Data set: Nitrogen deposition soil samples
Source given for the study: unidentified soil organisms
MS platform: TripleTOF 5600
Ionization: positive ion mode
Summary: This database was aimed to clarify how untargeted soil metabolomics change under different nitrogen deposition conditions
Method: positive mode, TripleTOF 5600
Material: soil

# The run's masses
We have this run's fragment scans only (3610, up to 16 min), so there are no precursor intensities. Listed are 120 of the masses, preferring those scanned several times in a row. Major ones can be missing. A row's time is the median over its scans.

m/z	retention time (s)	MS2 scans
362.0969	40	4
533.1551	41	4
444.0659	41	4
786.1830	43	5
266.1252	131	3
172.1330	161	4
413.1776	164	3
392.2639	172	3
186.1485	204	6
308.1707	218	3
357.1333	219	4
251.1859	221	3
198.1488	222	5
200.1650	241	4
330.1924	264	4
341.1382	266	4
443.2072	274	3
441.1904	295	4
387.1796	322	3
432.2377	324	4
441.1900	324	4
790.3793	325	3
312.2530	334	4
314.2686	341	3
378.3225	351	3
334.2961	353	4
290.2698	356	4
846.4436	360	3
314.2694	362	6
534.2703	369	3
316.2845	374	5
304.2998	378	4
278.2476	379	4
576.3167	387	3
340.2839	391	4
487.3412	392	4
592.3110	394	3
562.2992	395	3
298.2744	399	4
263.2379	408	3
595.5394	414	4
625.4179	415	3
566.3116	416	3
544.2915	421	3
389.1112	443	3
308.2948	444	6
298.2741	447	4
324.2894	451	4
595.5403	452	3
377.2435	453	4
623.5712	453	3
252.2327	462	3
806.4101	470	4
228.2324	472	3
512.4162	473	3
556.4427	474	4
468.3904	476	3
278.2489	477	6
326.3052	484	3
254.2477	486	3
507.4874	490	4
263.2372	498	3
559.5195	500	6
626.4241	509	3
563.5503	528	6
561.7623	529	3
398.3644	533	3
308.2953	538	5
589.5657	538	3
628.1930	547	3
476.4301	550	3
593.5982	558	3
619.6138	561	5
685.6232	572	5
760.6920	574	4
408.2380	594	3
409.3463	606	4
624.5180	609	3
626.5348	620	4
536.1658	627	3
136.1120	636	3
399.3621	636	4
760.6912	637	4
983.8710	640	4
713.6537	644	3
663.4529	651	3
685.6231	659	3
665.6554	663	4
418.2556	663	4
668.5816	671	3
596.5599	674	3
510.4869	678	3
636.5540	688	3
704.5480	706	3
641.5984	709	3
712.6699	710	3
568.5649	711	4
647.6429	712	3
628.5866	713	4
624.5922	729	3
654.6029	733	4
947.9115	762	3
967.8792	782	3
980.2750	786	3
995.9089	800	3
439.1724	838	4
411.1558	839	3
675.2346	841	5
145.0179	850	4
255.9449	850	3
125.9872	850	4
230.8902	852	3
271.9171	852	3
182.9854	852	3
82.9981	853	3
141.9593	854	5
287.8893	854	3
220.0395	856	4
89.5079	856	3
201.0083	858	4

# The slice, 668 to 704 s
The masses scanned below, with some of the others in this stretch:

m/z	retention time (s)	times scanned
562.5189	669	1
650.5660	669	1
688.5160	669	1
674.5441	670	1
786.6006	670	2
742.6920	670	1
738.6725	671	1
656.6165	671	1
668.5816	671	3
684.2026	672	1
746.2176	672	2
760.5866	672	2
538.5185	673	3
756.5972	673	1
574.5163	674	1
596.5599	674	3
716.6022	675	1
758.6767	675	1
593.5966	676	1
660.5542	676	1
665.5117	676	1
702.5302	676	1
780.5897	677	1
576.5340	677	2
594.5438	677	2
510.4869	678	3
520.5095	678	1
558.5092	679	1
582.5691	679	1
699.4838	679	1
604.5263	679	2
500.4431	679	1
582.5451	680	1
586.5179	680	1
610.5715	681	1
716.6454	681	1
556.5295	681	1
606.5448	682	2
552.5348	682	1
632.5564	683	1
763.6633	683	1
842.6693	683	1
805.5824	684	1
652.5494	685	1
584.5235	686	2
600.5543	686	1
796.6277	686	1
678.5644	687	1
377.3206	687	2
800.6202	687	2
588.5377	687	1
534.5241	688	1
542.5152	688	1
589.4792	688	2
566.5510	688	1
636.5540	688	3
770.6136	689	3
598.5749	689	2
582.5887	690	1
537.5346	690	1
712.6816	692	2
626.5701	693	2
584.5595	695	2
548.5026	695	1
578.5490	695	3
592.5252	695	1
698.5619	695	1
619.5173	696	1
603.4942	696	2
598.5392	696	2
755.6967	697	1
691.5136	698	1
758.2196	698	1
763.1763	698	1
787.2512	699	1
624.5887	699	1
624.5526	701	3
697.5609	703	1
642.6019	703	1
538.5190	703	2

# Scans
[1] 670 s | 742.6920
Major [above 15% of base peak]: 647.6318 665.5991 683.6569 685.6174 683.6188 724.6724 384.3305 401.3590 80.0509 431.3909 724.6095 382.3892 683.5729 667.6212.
Neutral losses: C3H9N to 683.6188. Fragments with one fitting formula: 80.0509 C5H6N+.

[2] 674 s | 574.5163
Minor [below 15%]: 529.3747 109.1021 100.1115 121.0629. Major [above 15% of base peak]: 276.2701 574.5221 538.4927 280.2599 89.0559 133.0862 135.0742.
Neutral losses: 2 H2O to 538.4927. Fragments with one fitting formula: 109.1021 C8H13+, 100.1115 C6H14N+.

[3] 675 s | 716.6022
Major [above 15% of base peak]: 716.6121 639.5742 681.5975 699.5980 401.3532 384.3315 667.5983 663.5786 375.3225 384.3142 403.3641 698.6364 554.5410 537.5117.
Unassigned.

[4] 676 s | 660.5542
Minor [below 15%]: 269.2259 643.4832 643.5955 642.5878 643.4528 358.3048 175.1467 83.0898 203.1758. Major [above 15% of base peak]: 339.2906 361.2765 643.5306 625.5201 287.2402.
Ion formula C41H74NO5+; adduct and structure open.
Fragment ions: 269.2259 C20H29+ | 339.2906 C21H39O3+ | 625.5201 C41H69O4+ (H2O + NH3 lost) | 643.5306 C41H71O5+ (NH3 lost)

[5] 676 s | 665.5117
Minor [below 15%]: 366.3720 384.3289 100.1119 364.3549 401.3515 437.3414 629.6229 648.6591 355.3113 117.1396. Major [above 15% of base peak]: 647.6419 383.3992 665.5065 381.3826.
Ion formula C41H70NaO5+; adduct and structure open. This ion alone may not settle the call. Much of the strong signal is not assigned to this ion.

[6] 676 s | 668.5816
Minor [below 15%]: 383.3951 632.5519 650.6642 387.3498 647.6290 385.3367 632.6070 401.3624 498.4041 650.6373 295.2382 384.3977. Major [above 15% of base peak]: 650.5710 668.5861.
Tentative composition C40H78NO6+.
Fragment ions: 387.3498 C23H47O4+ | 401.3624 C24H49O4+ | 650.5710 C40H76NO5+ (H2O lost) | 668.5861 C40H78NO6+ (precursor)

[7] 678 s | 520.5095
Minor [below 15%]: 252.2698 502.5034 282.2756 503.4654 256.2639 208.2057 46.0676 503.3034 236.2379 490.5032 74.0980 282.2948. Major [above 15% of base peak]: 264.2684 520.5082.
Ion formula C34H66NO2+; adduct and structure open. Likely class: Sphingolipids.
Fragment ions: 208.2057 C14H26N+ | 252.2698 C17H34N+ | 256.2639 C16H34NO+ | 264.2684 C18H34N+ | 520.5082 C34H66NO2+ (precursor)

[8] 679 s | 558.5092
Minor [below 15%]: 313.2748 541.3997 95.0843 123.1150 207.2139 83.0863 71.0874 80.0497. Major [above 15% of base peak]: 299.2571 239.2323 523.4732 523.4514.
The fragments point to diacylglycerol: DG 15:0_15:0, C33H64O5, [M+NH4]+.
Fragment ions: 95.0843 C7H11+ | 299.2571 C18H35O3+ | 313.2748 C19H37O3+ | 523.4732 C33H63O4+ (H2O + NH3 lost)

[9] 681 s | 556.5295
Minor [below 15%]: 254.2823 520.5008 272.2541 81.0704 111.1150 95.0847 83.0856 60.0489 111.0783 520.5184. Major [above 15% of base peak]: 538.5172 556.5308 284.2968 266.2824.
Probably Cer 34:0;O3, C34H69NO4, as [M+H]+.
Fragment ions: 254.2823 C17H36N+ | 266.2824 C18H36N+ | 284.2968 C18H38NO+ | 538.5172 C34H68NO3+ (H2O lost) | 556.5308 C34H70NO4+ (precursor)

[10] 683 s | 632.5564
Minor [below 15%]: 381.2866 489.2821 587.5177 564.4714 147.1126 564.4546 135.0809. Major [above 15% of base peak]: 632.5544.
Tentative composition C38H75NNaO4+. This ion alone may not settle the call.

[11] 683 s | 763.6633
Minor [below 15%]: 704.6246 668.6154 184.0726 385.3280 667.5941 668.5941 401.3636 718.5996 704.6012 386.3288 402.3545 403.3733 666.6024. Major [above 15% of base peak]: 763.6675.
Unassigned.

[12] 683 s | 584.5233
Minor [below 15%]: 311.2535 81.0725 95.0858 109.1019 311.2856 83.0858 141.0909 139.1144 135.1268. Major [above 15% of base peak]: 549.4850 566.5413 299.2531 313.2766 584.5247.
Ion formula C35H70NO5+; adduct and structure open.

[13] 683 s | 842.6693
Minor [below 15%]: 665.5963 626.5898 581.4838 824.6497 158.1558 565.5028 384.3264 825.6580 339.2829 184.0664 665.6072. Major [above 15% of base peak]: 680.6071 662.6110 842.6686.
Likely formula C48H91NO10 ([M+H]+, ion C48H92NO10+).
Fragment ions: 662.6110 C42H80NO4+ (C6H12O6 lost) | 842.6686 C48H92NO10+ (precursor)

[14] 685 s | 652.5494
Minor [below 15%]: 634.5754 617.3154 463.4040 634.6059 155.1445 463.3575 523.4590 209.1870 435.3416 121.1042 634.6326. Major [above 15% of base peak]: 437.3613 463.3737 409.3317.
Lipid: TG 36:2 (C39H70O6, [M+NH4]+).
Fragment ions: 155.1445 C10H19O+ | 409.3317 C25H45O4+ | 437.3613 C27H49O4+

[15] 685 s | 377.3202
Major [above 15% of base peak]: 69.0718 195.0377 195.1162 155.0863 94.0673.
Tentative composition C28H41+. A better scan would help confirm this.

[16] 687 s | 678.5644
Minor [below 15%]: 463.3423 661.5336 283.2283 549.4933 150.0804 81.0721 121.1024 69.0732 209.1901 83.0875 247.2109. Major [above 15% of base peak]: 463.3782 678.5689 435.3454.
Lipid: TG 38:3 (C41H72O6, [M+NH4]+).
Fragment ions: 435.3454 C27H47O4+ | 463.3423 C28H47O5+ | 463.3782 C29H51O4+ | 678.5689 C41H76NO6+ (precursor)

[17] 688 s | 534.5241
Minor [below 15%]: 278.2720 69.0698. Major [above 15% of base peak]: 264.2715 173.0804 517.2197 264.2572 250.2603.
Level 3: Cer 18:1;O2/17:0 | C35H69NO3 | [M+H-H2O]+.
Fragment ions: 69.0698 C5H9+

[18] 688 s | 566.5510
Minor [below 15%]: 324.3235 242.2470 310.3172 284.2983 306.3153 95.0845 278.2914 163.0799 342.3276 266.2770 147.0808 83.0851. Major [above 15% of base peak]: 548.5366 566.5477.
C36H71NO3, [M+H]+: Cer 36:1;O2 or an isomer (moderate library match).
Fragment ions: 83.0851 C6H11+ | 95.0845 C7H11+ | 242.2470 C15H32NO+ | 306.3153 C21H40N+ | 324.3235 C21H42NO+ | 548.5366 C36H70NO2+ (H2O lost) | 566.5477 C36H72NO3+ (precursor)

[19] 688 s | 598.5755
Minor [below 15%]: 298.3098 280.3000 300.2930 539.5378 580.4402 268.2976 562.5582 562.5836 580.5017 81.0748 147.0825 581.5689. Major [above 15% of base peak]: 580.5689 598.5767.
Tentatively the lipid Cer 37:0;O3 (C37H75NO4, [M+H]+).
Fragment ions: 280.3000 C19H38N+ | 298.3098 C19H40NO+ | 539.5378 C35H71O3+ (C2H5NO lost) | 580.5689 C37H74NO3+ (H2O lost) | 598.5767 C37H76NO4+ (precursor)

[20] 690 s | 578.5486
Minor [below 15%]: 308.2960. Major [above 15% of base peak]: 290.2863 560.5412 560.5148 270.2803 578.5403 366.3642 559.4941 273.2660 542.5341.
Likely formula C37H71NO3 ([M+H]+, ion C37H72NO3+). A better scan would help confirm this.
Fragment ions: 270.2803 C17H36NO+ | 290.2863 C20H36N+ | 308.2960 C20H38NO+ | 542.5341 C37H68NO+ (2 H2O lost) | 560.5412 C37H70NO2+ (H2O lost)

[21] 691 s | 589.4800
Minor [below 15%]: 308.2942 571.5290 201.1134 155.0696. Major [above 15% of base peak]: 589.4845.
Ion formula C35H66NaO5+; adduct and structure open. This ion alone may not settle the call.

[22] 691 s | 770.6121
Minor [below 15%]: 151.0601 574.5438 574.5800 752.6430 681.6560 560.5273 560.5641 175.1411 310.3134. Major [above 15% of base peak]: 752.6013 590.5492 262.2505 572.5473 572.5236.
Likely formula C44H83NO9 ([M+H]+, ion C44H84NO9+).
Fragment ions: 151.0601 C5H11O5+ | 262.2505 C18H32N+ | 560.5273 C33H70NO5+ | 572.5236 C34H70NO5+ (C10H14O4 lost) | 574.5438 C34H72NO5+ (C10H12O4 lost) | 590.5492 C38H72NO3+ (C6H12O6 lost) | 752.6013 C44H82NO8+ (H2O lost)

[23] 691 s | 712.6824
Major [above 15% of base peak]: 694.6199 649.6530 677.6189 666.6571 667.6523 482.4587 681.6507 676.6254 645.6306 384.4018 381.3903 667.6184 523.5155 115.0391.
Fragments with one fitting formula: 115.0391 C5H7O3+.

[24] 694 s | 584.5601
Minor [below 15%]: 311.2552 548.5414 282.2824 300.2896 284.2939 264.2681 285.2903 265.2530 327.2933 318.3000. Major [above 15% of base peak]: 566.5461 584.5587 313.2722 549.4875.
Likely formula C36H73NO4 ([M+H]+, ion C36H74NO4+). Likely class: Sphingolipids.
Fragment ions: 264.2681 C18H34N+ | 265.2530 C18H33O+ | 284.2939 C18H38NO+ | 300.2896 C18H38NO2+ | 311.2552 C19H35O3+ | 313.2722 C19H37O3+ | 548.5414 C36H70NO2+ (2 H2O lost) | 566.5461 C36H72NO3+ (H2O lost) | 584.5587 C36H74NO4+ (precursor)

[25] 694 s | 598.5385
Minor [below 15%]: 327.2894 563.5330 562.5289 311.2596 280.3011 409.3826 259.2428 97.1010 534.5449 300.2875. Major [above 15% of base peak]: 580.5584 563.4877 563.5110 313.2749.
Tentative composition C36H72NO5+. Much of the strong signal is not assigned to this ion.

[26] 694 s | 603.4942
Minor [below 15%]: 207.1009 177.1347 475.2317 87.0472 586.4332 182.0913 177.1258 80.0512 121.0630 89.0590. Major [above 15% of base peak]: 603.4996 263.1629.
Tentative composition C38H67O5+. A better scan would help confirm this.
Fragment ions: 177.1258 C12H17O+ | 207.1009 C12H15O3+ | 263.1629 C16H23O3+ | 603.4996 C38H67O5+ (precursor)

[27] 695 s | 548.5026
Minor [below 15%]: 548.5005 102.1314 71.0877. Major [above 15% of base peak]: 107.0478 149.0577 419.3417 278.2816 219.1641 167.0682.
Ion formula C35H66NO3+; adduct and structure open. A better scan would help confirm this.

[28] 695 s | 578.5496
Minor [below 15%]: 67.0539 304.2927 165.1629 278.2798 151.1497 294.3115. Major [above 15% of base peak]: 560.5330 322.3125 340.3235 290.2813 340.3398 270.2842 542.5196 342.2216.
Tentative composition C37H72NO3+. A better scan would help confirm this.

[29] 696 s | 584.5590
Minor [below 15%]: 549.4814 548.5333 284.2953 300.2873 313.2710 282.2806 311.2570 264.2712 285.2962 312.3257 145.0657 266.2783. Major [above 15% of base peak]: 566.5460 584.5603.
Likely formula C36H73NO4 ([M+H]+, ion C36H74NO4+). Likely class: Sphingolipids.
Fragment ions: 282.2806 C18H36NO+ | 284.2953 C18H38NO+ | 300.2873 C18H38NO2+ | 311.2570 C19H35O3+ | 312.3257 C20H42NO+ | 313.2710 C19H37O3+ | 566.5460 C36H72NO3+ (H2O lost) | 584.5603 C36H74NO4+ (precursor)

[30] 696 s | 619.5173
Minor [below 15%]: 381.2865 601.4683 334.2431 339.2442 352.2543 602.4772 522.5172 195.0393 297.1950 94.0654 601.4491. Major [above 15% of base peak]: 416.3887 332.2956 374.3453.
Likely formula C41H66N2O2 ([M+H]+, ion C41H67N2O2+).
Fragment ions: 332.2956 C22H38NO+ | 339.2442 C22H31N2O+ | 381.2865 C25H37N2O+ | 416.3887 C28H50NO+
Ranked candidates for C41H66N2O2 [M+H]+: 0.16 CCCCCCCCCCCCCCCC(=O)N(C(=O)Nc1c(C(C)C)cccc1C(C)C)c1c(C(C)C)cccc1C(C)C (in silico) | 0.84 none of these

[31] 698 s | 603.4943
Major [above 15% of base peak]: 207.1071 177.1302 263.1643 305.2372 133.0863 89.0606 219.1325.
Tentative composition C38H67O5+. A better scan would help confirm this.

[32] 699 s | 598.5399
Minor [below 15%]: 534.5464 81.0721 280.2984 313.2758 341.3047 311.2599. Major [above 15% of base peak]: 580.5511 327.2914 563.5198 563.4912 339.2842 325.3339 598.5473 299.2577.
Ion formula C36H72NO5+; adduct and structure open. A better scan would help confirm this.

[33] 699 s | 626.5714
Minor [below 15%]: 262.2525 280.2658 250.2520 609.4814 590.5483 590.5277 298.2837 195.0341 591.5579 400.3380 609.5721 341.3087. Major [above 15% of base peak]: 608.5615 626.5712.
Tentatively the lipid Cer 38:1;O4 (C38H75NO5, [M+H]+).
Fragment ions: 250.2520 C17H32N+ | 262.2525 C18H32N+ | 280.2658 C18H34NO+ | 590.5483 C38H72NO3+ (2 H2O lost) | 608.5615 C38H74NO4+ (H2O lost) | 626.5712 C38H76NO5+ (precursor)

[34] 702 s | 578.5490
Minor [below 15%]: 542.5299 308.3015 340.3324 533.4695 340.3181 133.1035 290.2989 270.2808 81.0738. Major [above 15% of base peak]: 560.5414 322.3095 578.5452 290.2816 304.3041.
Likely formula C37H71NO3 ([M+H]+, ion C37H72NO3+).
Fragment ions: 270.2808 C17H36NO+ | 290.2816 C20H36N+ | 322.3095 C21H40NO+ | 340.3181 C21H42NO2+ | 542.5299 C37H68NO+ (2 H2O lost) | 560.5414 C37H70NO2+ (H2O lost) | 578.5452 C37H72NO3+ (precursor)

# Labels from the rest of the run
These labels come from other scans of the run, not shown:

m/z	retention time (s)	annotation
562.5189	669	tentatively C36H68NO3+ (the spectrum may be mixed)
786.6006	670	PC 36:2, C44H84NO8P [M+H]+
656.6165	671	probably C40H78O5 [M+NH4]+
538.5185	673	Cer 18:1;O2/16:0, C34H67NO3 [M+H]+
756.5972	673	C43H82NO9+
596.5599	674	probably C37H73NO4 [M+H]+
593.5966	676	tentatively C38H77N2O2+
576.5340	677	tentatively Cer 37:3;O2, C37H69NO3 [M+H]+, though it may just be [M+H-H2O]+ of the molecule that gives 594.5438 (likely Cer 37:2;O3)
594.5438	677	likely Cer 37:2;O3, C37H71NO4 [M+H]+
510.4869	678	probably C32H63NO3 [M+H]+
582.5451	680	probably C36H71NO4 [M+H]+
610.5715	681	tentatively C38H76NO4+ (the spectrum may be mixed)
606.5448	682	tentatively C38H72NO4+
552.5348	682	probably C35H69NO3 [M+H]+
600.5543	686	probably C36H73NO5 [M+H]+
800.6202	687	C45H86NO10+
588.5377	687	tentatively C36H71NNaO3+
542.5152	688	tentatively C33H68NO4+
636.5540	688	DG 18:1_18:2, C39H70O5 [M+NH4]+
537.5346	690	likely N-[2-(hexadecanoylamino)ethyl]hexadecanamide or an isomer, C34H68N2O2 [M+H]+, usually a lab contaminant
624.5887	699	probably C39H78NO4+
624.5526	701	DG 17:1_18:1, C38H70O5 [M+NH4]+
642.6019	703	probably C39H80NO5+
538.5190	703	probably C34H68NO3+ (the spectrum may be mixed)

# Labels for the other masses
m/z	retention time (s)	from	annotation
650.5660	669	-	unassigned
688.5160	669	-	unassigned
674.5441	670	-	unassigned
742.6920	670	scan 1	unassigned
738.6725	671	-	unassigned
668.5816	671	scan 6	tentatively C40H78NO6+
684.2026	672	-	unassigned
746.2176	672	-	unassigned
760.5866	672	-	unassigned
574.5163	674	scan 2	unassigned
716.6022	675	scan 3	unassigned
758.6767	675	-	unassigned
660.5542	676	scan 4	C41H74NO5+
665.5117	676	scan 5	probably C41H70NaO5+ (the spectrum may be mixed)
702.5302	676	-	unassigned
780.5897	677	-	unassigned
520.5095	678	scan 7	C34H66NO2+
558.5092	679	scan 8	DG 15:0_15:0, C33H64O5 [M+NH4]+
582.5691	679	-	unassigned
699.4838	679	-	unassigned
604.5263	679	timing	probably [M+Na]+ of the molecule that gives 582.5451 (C36H71NO4)
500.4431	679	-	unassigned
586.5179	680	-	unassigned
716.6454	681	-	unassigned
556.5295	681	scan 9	likely Cer 34:0;O3, C34H69NO4 [M+H]+
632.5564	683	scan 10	tentatively C38H75NNaO4+
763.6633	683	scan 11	unassigned
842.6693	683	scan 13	probably C48H91NO10 [M+H]+
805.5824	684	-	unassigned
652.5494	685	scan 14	TG 36:2, C39H70O6 [M+NH4]+
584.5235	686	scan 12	probably C35H70NO5+
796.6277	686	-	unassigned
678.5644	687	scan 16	TG 38:3, C41H72O6 [M+NH4]+
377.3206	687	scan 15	tentatively C28H41+
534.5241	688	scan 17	Cer 18:1;O2/17:0, C35H69NO3 [M+H-H2O]+
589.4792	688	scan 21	probably C35H66NaO5+
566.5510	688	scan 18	tentatively Cer 36:1;O2 or an isomer, C36H71NO3 [M+H]+
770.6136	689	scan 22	probably C44H83NO9 [M+H]+
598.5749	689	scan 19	tentatively Cer 37:0;O3, C37H75NO4 [M+H]+
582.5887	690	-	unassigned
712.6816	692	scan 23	unassigned
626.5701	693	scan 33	tentatively Cer 38:1;O4, C38H75NO5 [M+H]+
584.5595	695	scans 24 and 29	probably C36H73NO4 [M+H]+
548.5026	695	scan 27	probably C35H66NO3+
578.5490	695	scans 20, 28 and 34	probably C37H71NO3 [M+H]+
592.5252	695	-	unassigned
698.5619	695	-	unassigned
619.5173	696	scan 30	probably C41H66N2O2 [M+H]+
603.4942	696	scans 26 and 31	tentatively C38H67O5+
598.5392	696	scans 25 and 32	tentatively C36H72NO5+ (the spectrum may be mixed)
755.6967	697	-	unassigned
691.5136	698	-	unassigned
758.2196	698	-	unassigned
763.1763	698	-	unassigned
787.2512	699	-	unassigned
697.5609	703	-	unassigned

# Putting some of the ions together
- At 680 s, 2 masses probably come from one molecule, C36H71NO4: 582.5451 [M+H]+ and 604.5263 [M+Na]+.